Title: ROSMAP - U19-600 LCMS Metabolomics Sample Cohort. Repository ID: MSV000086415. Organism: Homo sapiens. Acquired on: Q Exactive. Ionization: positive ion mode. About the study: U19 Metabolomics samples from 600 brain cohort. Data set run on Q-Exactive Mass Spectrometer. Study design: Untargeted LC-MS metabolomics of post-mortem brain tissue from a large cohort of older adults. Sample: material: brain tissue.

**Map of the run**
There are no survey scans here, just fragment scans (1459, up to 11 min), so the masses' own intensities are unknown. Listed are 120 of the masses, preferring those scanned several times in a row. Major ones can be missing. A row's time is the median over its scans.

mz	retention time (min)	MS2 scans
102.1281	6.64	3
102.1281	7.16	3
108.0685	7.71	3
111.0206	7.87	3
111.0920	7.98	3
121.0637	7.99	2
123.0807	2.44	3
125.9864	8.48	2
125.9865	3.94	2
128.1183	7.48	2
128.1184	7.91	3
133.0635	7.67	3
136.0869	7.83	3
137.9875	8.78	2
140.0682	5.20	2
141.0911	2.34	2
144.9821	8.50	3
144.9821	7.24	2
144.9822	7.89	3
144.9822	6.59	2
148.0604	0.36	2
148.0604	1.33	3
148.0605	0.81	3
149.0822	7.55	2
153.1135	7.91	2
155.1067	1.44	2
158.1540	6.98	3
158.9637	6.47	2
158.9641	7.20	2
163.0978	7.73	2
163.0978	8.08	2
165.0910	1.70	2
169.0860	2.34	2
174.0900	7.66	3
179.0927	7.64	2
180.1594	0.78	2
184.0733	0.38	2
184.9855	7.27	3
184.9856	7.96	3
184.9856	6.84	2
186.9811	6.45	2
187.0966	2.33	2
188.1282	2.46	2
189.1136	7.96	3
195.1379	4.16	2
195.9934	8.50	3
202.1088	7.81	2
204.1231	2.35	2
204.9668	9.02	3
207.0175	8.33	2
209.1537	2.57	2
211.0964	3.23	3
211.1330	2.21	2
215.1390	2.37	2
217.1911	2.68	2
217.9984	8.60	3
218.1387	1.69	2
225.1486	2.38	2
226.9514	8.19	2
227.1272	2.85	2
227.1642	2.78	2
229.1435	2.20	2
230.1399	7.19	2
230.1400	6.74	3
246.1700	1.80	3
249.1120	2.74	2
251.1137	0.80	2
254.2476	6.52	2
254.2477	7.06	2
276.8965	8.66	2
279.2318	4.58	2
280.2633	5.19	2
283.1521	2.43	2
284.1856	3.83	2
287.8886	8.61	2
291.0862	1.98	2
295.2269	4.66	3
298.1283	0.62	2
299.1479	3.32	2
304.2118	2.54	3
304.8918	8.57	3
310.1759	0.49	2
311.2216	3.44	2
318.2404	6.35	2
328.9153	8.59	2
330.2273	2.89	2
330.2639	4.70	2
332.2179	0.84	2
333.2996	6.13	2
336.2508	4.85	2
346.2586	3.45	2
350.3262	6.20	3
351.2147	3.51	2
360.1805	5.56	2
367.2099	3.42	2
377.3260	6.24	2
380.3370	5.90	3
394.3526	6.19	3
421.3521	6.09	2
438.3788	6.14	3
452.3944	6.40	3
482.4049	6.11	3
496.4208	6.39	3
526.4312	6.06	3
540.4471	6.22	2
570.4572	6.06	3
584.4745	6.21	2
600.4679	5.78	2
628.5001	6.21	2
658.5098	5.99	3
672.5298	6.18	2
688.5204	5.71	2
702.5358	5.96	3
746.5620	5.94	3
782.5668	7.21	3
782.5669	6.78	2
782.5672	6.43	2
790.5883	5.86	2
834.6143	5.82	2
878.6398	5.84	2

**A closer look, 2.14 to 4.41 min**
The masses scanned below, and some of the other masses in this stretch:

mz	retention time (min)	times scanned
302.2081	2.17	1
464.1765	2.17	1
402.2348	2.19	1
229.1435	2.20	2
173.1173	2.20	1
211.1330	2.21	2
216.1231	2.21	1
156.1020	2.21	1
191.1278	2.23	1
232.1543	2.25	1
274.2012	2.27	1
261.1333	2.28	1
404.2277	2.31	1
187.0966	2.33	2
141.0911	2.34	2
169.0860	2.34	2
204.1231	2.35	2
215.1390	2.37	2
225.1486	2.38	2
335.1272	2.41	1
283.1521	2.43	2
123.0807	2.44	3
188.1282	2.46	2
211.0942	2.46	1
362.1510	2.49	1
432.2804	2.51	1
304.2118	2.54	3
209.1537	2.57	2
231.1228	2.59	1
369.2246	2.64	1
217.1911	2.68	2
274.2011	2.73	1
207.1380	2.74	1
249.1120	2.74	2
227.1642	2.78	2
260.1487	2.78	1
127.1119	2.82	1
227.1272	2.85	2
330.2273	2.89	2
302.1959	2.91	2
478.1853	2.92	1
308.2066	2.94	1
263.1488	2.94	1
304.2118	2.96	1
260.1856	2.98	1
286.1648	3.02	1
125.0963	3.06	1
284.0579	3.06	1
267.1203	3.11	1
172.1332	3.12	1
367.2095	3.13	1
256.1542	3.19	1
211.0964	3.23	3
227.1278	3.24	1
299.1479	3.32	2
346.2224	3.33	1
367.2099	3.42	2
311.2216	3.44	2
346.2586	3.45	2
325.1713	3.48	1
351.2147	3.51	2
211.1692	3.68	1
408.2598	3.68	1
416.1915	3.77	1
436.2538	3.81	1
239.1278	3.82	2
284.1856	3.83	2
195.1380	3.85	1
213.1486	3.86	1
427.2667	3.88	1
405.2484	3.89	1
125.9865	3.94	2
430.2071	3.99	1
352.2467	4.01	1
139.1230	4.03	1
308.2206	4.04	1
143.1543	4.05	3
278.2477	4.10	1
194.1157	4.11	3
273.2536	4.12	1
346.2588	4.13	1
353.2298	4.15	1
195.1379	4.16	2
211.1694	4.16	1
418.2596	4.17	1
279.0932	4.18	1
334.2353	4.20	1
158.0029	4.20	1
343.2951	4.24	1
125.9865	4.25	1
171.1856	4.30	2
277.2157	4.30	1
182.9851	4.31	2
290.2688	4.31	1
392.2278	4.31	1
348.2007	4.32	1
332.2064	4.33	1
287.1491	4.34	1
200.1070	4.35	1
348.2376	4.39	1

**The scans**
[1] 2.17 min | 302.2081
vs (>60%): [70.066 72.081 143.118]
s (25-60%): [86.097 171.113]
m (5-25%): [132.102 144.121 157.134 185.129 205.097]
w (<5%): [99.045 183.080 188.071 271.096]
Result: Likely formula C14H27N3O4 ([M+H]+, ion C14H28N3O4+).
Fragment ions:
- 70.066 C4H8N+
- 72.081 C4H10N+
- 86.097 C5H12N+
- 132.102 C6H14NO2+
- 143.118 C7H15N2O+
- 157.134 C8H17N2O+
- 171.113 C8H15N2O2+
- 185.129 C9H17N2O2+
Chance of each structure for C14H27N3O4 [M+H]+:
- Ala-Val-Ile, CCC(C)C(NC(=O)C(NC(=O)C(C)N)C(C)C)C(=O)O: 0.17
- Ala-Val-Leu, CC(C)CC(NC(=O)C(NC(=O)C(C)N)C(C)C)C(=O)O: 0.12
- none of these: 0.71

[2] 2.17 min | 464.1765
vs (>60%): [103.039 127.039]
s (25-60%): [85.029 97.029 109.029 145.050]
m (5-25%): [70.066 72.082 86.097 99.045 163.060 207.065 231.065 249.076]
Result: Composition C19H30NO12+; not identified further.
Fragment ions:
- 85.029 C4H5O2+
- 97.029 C5H5O2+
- 99.045 C5H7O2+
- 103.039 C4H7O3+
- 109.029 C6H5O2+
- 127.039 C6H7O3+
- 145.050 C6H9O4+
- 163.060 C6H11O5+
- 207.065 C11H11O4+
- 231.065 C13H11O4+
- 249.076 C13H13O5+

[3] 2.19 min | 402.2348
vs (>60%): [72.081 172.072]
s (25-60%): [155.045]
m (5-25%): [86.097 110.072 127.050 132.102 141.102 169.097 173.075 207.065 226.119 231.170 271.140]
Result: Likely formula C17H31N5O6 ([M+H]+, ion C17H32N5O6+).
Fragment ions:
- 72.081 C4H10N+
- 86.097 C5H12N+
- 110.072 C5H8N3+
- 127.050 C5H7N2O2+
- 132.102 C6H14NO2+
- 141.102 C7H13N2O+
- 155.045 C6H7N2O3+
- 169.097 C8H13N2O2+
- 172.072 C6H10N3O3+
- 207.065 C11H11O4+
- 226.119 C10H16N3O3+
- 231.170 C11H23N2O3+
- 271.140 C11H19N4O4+
Chance of each structure for C17H31N5O6 [M+H]+:
- CC(C)CC(NC(=O)C(NC(=O)C(CC(N)=O)NC(=O)CN)C(C)C)C(=O)O (in silico): 0.09
- CCC(C)C(NC(=O)C(NC(=O)C(CC(N)=O)NC(=O)CN)C(C)C)C(=O)O (in silico): 0.03
- none of these: 0.88

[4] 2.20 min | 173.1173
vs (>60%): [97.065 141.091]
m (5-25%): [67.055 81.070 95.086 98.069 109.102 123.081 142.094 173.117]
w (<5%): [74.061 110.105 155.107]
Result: Composition C9H17O3+; not identified further.
Fragment ions:
- 67.055 C5H7+
- 81.070 C6H9+ loss of C3H8O3
- 95.086 C7H11+ loss of C2H6O3
- 97.065 C6H9O+ loss of C3H8O2
- 109.102 C8H13+ loss of CH2O2 + H2O
- 123.081 C8H11O+
- 141.091 C8H13O2+ loss of CH4O
- 173.117 precursor

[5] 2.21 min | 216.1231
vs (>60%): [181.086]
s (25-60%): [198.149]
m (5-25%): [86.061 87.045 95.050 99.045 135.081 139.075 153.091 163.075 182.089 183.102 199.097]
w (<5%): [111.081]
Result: Composition C10H18NO4+; not identified further.
Fragment ions:
- 87.045 C4H7O2+
- 95.050 C6H7O+
- 99.045 C5H7O2+
- 111.081 C7H11O+
- 135.081 C9H11O+
- 139.075 C8H11O2+ loss of C2H7NO2
- 153.091 C9H13O2+ loss of CH5NO2
- 163.075 C10H11O2+ loss of 2 H2O + NH3
- 181.086 C10H13O3+ loss of H2O + NH3
- 199.097 C10H15O4+ loss of NH3

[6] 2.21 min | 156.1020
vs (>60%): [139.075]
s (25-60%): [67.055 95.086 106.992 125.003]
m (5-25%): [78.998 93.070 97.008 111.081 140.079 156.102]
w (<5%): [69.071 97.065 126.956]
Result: Composition C8H14NO2+; not identified further.
Fragment ions:
- 67.055 C5H7+ loss of C3H7NO2
- 93.070 C7H9+ loss of CH5NO2
- 95.086 C7H11+ loss of CH3NO2
- 111.081 C7H11O+ loss of CH3NO
- 139.075 C8H11O2+ loss of NH3
- 156.102 precursor

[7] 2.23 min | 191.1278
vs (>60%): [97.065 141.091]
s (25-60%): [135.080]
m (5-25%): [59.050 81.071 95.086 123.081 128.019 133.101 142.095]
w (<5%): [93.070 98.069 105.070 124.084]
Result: Likely formula C9H18O4 ([M+H]+, ion C9H19O4+).
Fragment ions:
- 59.050 C3H7O+
- 81.071 C6H9+
- 93.070 C7H9+
- 95.086 C7H11+
- 97.065 C6H9O+
- 123.081 C8H11O+
- 141.091 C8H13O2+
Chance of each structure for C9H18O4 [M+H]+:
- 2-(methoxymethyl)-4,6-dimethyloxane-3,5-diol, COCC1OC(C)C(O)C(C)C1O: 0.04
- methyl (6S)-6,8-dihydroxyoctanoate, COC(=O)CCCCC(O)CCO: 0.04
- 2-(methoxymethyl)-5,6-dimethyloxane-3,4-diol, COCC1OC(C)C(C)C(O)C1O: 0.04
- none of these: 0.88

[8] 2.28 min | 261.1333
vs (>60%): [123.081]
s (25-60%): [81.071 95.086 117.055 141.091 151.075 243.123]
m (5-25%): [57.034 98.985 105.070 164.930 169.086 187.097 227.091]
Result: C12H21O6+ fits the precursor's mass; [M+H]+ of C12H20O6. Structure not assigned.
Fragment ions:
- 57.034 C3H5O+
- 81.071 C6H9+
- 95.086 C7H11+
- 105.070 C8H9+
- 117.055 C5H9O3+
- 123.081 C8H11O+
- 141.091 C8H13O2+
- 151.075 C9H11O2+
- 169.086 C9H13O3+ loss of C3H8O3
- 187.097 C9H15O4+ loss of C3H6O2
- 227.091 C11H15O5+
- 243.123 C12H19O5+ loss of H2O

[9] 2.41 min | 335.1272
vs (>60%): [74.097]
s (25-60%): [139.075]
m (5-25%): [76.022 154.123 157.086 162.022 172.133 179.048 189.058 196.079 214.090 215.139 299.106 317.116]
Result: Likely formula C13H22N2O6S ([M+H]+, ion C13H23N2O6S+).
Fragment ions:
- 74.097 C4H12N+
- 76.022 C2H6NS+
- 139.075 C8H11O2+
- 154.123 C9H16NO+
- 157.086 C8H13O3+
- 162.022 C5H8NO3S+
- 172.133 C9H18NO2+
- 179.048 C5H11N2O3S+
- 189.058 C8H13O3S+
- 196.079 C10H14NOS+
- 214.090 C10H16NO2S+
- 215.139 C10H19N2O3+
- 299.106 C13H19N2O4S+ loss of 2 H2O
- 317.116 C13H21N2O5S+ loss of H2O

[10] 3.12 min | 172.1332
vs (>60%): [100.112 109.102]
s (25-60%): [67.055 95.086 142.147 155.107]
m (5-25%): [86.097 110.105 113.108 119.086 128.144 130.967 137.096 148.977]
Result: Composition C9H18NO2+; not identified further.
Fragment ions:
- 67.055 C5H7+
- 95.086 C7H11+ loss of C2H7NO2
- 109.102 C8H13+ loss of CH5NO2
- 119.086 C9H11+ loss of 2 H2O + NH3
- 137.096 C9H13O+ loss of H2O + NH3
- 155.107 C9H15O2+ loss of NH3

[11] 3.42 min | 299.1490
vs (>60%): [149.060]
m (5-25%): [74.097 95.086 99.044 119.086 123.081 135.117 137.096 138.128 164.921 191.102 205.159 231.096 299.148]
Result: Composition C15H23O6+; not identified further. This ion alone may not settle the call.
Fragment ions:
- 95.086 C7H11+
- 99.044 C5H7O2+
- 119.086 C9H11+
- 123.081 C8H11O+
- 135.117 C10H15+
- 137.096 C9H13O+
- 149.060 C9H9O2+
- 299.148 precursor

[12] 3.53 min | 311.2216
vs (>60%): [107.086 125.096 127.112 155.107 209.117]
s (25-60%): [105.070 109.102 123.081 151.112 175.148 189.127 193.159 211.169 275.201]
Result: Composition C18H31O4+; not identified further.
Fragment ions:
- 105.070 C8H9+
- 107.086 C8H11+
- 109.102 C8H13+
- 123.081 C8H11O+
- 125.096 C8H13O+
- 127.112 C8H15O+
- 151.112 C10H15O+
- 155.107 C9H15O2+
- 175.148 C13H19+
- 193.159 C13H21O+
- 209.117 C12H17O3+
- 211.169 C13H23O2+
- 275.201 C18H27O2+ loss of 2 H2O

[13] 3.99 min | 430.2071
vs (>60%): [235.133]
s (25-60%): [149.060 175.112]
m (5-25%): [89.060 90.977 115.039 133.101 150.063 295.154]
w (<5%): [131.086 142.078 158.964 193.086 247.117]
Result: Likely formula C20H28O9 ([M+NH4]+, ion C20H32NO9+). This scan alone may not settle the call.
Fragment ions:
- 89.060 C4H9O2+
- 115.039 C5H7O3+
- 131.086 C10H11+
- 133.101 C10H13+
- 149.060 C9H9O2+
- 175.112 C12H15O+
- 193.086 C11H13O3+
- 235.133 C14H19O3+
- 295.154 C16H23O5+
Chance of each structure for C20H28O9 [M+NH4]+:
- O=C(CCCC(=O)OCCOCCOC(=O)c1ccccc1)OCCOCCO (in silico): 0.11
- none of these: 0.89

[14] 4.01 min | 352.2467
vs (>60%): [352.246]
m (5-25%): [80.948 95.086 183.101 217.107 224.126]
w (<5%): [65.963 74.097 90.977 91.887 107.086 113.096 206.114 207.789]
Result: Ion formula probably C18H35NNaO4+. This ion alone may not settle the call.
Fragment ions:
- 74.097 C4H12N+
- 95.086 C7H11+
- 107.086 C8H11+
- 113.096 C7H13O+
- 183.101 C10H15O3+
- 224.126 C10H19NNaO3+
- 352.246 precursor

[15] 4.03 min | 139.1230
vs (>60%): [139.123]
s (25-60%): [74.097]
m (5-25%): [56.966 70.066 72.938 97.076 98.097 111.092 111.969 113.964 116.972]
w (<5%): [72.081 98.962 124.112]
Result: Ion formula probably C8H15N2+. The call may need more than this one scan.
Fragment ions:
- 70.066 C4H8N+ loss of C4H7N
- 72.081 C4H10N+ loss of C4H5N
- 74.097 C4H12N+ loss of C4H3N
- 97.076 C5H9N2+ loss of C3H6
- 98.097 C6H12N+ loss of C2H3N
- 111.092 C6H11N2+ loss of C2H4
- 139.123 precursor

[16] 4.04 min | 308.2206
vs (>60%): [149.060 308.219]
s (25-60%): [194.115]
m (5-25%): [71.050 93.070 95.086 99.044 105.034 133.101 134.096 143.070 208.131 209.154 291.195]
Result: Ion formula probably C16H31NNaO3+. This scan alone may not settle the call.
Fragment ions:
- 71.050 C4H7O+
- 93.070 C7H9+
- 95.086 C7H11+
- 99.044 C5H7O2+
- 105.034 C7H5O+
- 133.101 C10H13+
- 134.096 C9H12N+
- 143.070 C7H11O3+
- 194.115 C9H17NNaO2+
- 208.131 C10H19NNaO2+
- 209.154 C13H21O2+
- 308.219 precursor
Chance of each structure for C16H31NO3 [M+Na]+:
- Gly-C14:0, CCCCCCCCCCCCCC(=O)NCC(=O)O: 0.14
- none of these: 0.86

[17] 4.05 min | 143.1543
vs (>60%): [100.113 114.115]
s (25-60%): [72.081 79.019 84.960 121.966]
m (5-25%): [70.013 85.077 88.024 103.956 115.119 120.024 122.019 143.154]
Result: Likely formula C8H18N2 ([M+H]+, ion C8H19N2+).
Fragment ions:
- 72.081 C4H10N+ loss of C4H9N
- 85.077 C4H9N2+ loss of C4H10
- 100.113 C6H14N+ loss of C2H5N
- 143.154 precursor

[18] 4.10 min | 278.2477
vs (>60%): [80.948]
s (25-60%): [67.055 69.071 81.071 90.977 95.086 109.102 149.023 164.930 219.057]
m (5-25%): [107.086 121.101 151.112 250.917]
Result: Ion formula probably C18H32NO+. This scan alone may not settle the call. Much of the strong signal is not assigned to this ion.

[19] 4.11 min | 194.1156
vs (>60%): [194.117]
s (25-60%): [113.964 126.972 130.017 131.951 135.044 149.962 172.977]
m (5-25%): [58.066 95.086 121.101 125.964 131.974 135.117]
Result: Likely inorganic or metal-containing ion. This scan alone may not settle the call.

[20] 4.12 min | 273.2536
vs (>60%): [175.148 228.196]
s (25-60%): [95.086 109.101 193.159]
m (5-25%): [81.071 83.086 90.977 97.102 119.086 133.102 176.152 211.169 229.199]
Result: Neutral losses: C2H7N to 228.196. Low-mass fragments fit 109.101 C8H13+, 97.102 C7H13+. Ranked ion formulas (unconfirmed): C15H33N2O2+, score 0.20.

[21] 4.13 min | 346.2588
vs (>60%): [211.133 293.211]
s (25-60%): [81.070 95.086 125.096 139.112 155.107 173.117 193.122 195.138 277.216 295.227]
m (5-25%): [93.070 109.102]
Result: Likely formula C18H32O5 ([M+NH4]+, ion C18H36NO5+).
Fragment ions:
- 81.070 C6H9+
- 93.070 C7H9+
- 95.086 C7H11+
- 109.102 C8H13+
- 125.096 C8H13O+
- 139.112 C9H15O+
- 155.107 C9H15O2+
- 173.117 C9H17O3+
- 293.211 C18H29O3+ loss of 2 H2O + NH3

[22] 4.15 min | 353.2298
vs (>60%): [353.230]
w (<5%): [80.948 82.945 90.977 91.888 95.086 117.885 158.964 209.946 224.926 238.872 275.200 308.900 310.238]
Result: Composition C18H34NaO5+; not identified further. This ion alone may not settle the call.

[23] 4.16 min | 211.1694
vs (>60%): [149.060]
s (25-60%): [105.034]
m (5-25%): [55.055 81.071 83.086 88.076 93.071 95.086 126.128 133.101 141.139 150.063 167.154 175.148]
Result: Likely formula C13H22O2 ([M+H]+, ion C13H23O2+). Much of the strong signal is not assigned to this ion.

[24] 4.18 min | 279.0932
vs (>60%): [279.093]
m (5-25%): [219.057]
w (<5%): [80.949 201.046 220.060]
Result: Ion formula probably C18H16OP+.

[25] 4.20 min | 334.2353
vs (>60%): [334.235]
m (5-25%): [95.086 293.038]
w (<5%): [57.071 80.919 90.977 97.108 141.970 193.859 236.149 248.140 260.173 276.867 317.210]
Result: Ion formula probably C18H33NNaO3+. This scan alone may not settle the call.

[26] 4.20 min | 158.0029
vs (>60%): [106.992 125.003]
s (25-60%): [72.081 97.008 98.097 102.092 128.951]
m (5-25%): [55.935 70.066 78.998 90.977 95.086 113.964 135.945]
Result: No confident match or formula.

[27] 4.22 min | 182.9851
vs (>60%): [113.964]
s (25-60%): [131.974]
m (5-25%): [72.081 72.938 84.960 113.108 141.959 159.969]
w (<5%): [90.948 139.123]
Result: Likely inorganic or metal-containing ion.

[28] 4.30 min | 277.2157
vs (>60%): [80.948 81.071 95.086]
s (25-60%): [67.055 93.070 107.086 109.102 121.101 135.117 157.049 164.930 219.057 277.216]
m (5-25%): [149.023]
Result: Composition C18H29O2+; not identified further.
Fragment ions:
- 67.055 C5H7+
- 81.071 C6H9+
- 93.070 C7H9+
- 95.086 C7H11+
- 107.086 C8H11+
- 109.102 C8H13+
- 121.101 C9H13+
- 135.117 C10H15+
- 277.216 precursor

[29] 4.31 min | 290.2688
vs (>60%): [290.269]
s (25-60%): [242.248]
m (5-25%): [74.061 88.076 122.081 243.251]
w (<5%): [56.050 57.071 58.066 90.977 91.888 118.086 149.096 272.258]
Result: Likely formula C16H35NO3 ([M+H]+, ion C16H36NO3+). Likely class: Organonitrogen compounds.
Fragment ions:
- 56.050 C3H6N+
- 57.071 C4H9+
- 58.066 C3H8N+
- 74.061 C3H8NO+
- 88.076 C4H10NO+
- 118.086 C5H12NO2+
- 122.081 C4H12NO3+
- 242.248 C15H32NO+ loss of CH4O2
- 290.269 precursor
Chance of each structure for C16H35NO3 [M+H]+:
- N,N-bis(2-hydroxyethyl)dodecan-1-amine oxide, CCCCCCCCCCCC[N+]([O-])(CCO)CCO: 0.49
- none of these: 0.51

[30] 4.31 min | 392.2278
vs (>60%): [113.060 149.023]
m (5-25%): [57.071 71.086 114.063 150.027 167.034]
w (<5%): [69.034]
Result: Likely C=C(C)C(=O)OCCOCCOCCOCCOCCOC(=O)C(=C)C (C18H30O8, [M+NH4]+).
Fragment ions:
- 57.071 C4H9+
- 71.086 C5H11+
- 113.060 C6H9O2+ (*CCOC(=O)C(=C)C)
- 149.023 C8H5O3+
- 167.034 C8H7O4+
Chance of each structure for C18H30O8 [M+NH4]+:
- C=C(C)C(=O)OCCOCCOCCOCCOCCOC(=O)C(=C)C: 0.71
- none of these: 0.29

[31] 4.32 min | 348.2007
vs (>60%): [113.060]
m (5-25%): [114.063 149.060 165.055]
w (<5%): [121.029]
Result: Likely Tetraethylene glycol dimethacrylate, C=C(C)C(=O)OCCOCCOCCOCCOC(=O)C(=C)C (C16H26O7, [M+NH4]+).
Fragment ions:
- 113.060 C6H9O2+ (*CCOC(=O)C(=C)C)
- 149.060 C9H9O2+
- 165.055 C9H9O3+
Chance of each structure for C16H26O7 [M+NH4]+:
- Tetraethylene glycol dimethacrylate, C=C(C)C(=O)OCCOCCOCCOCCOC(=O)C(=C)C: 0.75
- none of these: 0.25

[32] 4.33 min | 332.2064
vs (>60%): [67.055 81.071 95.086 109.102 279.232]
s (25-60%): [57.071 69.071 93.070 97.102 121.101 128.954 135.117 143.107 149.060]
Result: Low-mass fragments fit 143.107 C8H15O2+, 135.117 C10H15+, 121.101 C9H13+, 109.102 C8H13+, 97.102 C7H13+, 95.086 C7H11+, 93.070 C7H9+, 81.071 C6H9+.

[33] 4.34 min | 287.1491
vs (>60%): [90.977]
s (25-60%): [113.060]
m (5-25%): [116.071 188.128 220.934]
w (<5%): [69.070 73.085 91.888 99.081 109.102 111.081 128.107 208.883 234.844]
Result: Ion formula probably C14H23O6+. This scan alone may not settle the call. Much of the strong signal is not assigned to this ion.

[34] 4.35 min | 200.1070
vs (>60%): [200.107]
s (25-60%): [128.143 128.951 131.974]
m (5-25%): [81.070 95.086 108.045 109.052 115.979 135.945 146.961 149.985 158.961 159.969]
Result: Ion formula probably C13H14NO+. The call may need more than this one scan. Much of the strong signal is not assigned to this ion.

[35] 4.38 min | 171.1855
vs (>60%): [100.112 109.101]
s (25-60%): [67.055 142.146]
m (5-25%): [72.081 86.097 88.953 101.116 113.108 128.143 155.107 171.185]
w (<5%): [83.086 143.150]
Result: Likely formula C10H22N2 ([M+H]+, ion C10H23N2+).
Fragment ions:
- 67.055 C5H7+
- 72.081 C4H10N+ loss of C6H13N
- 83.086 C6H11+ loss of C4H12N2
- 86.097 C5H12N+ loss of C5H11N
- 100.112 C6H14N+ loss of C4H9N
- 113.108 C6H13N2+ loss of C4H10
- 128.143 C8H18N+ loss of C2H5N
- 171.185 precursor

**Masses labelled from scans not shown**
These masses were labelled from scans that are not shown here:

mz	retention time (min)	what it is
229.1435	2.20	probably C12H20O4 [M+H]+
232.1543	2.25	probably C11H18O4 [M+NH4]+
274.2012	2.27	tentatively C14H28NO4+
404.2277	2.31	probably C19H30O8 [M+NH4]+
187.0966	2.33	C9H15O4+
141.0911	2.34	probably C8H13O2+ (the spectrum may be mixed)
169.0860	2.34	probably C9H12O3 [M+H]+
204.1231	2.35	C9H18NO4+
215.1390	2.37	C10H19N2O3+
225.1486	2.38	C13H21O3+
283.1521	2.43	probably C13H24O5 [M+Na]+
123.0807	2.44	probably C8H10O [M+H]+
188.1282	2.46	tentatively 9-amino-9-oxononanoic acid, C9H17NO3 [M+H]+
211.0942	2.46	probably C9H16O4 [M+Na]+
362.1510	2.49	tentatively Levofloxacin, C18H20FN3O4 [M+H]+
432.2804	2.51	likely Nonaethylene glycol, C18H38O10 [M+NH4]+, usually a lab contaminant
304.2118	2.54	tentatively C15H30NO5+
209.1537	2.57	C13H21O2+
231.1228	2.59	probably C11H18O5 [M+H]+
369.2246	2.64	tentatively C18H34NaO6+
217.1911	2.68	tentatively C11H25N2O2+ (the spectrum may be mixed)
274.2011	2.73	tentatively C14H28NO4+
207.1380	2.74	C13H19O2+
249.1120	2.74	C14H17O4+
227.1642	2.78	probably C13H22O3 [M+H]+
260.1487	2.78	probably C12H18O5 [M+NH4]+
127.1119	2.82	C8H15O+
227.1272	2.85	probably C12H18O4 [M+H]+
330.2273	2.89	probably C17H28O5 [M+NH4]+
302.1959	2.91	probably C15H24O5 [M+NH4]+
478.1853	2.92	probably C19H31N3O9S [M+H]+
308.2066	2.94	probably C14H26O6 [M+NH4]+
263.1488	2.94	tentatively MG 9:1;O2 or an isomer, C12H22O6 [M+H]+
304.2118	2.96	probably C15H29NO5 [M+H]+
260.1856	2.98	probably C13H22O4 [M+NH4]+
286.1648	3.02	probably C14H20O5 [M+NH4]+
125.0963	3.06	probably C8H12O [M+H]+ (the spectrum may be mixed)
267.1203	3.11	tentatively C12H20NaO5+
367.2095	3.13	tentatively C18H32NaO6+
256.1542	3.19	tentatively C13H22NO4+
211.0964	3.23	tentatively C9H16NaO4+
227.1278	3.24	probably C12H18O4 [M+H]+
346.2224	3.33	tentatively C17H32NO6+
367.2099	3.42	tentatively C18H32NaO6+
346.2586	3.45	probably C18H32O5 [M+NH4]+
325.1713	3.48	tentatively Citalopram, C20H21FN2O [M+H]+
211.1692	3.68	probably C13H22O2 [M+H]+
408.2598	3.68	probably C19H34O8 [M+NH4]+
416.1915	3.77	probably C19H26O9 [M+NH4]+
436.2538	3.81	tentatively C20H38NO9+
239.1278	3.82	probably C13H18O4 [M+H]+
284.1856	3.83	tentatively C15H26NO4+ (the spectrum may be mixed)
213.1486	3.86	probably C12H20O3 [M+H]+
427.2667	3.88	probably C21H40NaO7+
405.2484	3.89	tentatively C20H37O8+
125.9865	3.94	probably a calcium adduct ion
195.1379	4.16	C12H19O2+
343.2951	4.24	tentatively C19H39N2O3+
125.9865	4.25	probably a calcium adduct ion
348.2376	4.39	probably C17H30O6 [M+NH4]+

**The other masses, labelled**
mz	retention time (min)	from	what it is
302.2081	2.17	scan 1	probably C14H27N3O4 [M+H]+
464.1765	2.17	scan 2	C19H30NO12+
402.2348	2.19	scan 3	probably C17H31N5O6 [M+H]+
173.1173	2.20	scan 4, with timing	probably [M+H-H2O]+ of the molecule that gives 191.1278 (C9H18O4)
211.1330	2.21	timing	probably [M+H-H2O]+ of the molecule that gives 229.1435 (C12H20O4)
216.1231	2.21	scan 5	C10H18NO4+
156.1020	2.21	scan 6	C8H14NO2+
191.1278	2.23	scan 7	probably C9H18O4 [M+H]+
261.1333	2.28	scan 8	probably C12H20O6 [M+H]+
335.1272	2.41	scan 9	probably C13H22N2O6S [M+H]+
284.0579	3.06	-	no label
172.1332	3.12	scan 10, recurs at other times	C9H18NO2+ (perhaps background, or a peak's tail)
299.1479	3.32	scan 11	probably C15H23O6+
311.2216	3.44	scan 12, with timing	probably [M+H-H2O]+ of the molecule that gives 346.2586 (C18H32O5)
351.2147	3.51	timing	probably [M+Na]+ of the molecule that gives 346.2586 (C18H32O5)
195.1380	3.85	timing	probably [M+H-H2O]+ of the molecule that gives 213.1486 (C12H20O3)
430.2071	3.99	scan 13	probably C20H28O9 [M+NH4]+
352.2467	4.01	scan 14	tentatively C18H35NNaO4+
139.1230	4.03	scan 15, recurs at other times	tentatively C8H15N2+ (perhaps background, or a peak's tail)
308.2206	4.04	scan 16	tentatively C16H31NNaO3+
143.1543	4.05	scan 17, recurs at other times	probably C8H18N2 [M+H]+ (perhaps background, or a peak's tail)
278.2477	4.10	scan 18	tentatively C18H32NO+ (the spectrum may be mixed)
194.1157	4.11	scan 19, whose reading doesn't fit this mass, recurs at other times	no label (perhaps background, or a peak's tail)
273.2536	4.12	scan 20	no label
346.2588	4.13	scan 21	probably C18H32O5 [M+NH4]+
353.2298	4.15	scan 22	probably C18H34NaO5+
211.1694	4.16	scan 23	probably C13H22O2 [M+H]+ (the spectrum may be mixed)
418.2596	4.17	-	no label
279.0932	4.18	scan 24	tentatively C18H16OP+
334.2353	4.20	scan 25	tentatively C18H33NNaO3+
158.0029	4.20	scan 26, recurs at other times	no label (perhaps background, or a peak's tail)
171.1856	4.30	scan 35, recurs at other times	probably C10H22N2 [M+H]+ (perhaps background, or a peak's tail)
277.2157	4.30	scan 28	C18H29O2+
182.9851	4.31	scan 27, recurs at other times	probably an inorganic or metal-containing ion (perhaps background, or a peak's tail)
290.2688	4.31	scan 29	probably C16H35NO3 [M+H]+
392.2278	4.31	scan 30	likely C=C(C)C(=O)OCCOCCOCCOCCOCCOC(=O)C(=C)C, C18H30O8 [M+NH4]+, usually a lab contaminant
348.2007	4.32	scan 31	likely Tetraethylene glycol dimethacrylate, C16H26O7 [M+NH4]+, usually a lab contaminant
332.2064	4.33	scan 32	no label
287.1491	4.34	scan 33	tentatively C14H23O6+ (the spectrum may be mixed)
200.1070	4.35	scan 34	tentatively C13H14NO+ (the spectrum may be mixed)

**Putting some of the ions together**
- At 2.20 min, 2 masses probably come from one molecule, C12H20O4: 229.1435 [M+H]+ and 211.1330 [M+H-H2O]+.
- At 2.23 min, 2 masses probably come from one molecule, C9H18O4: 191.1278 [M+H]+ and 173.1173 [M+H-H2O]+.
- At 3.45 min, 3 masses probably come from one molecule, C18H32O5: 346.2586 [M+NH4]+, 351.2147 [M+Na]+ and 311.2216 [M+H-H2O]+.
- At 3.86 min, 2 masses probably come from one molecule, C12H20O3: 213.1486 [M+H]+ and 195.1380 [M+H-H2O]+.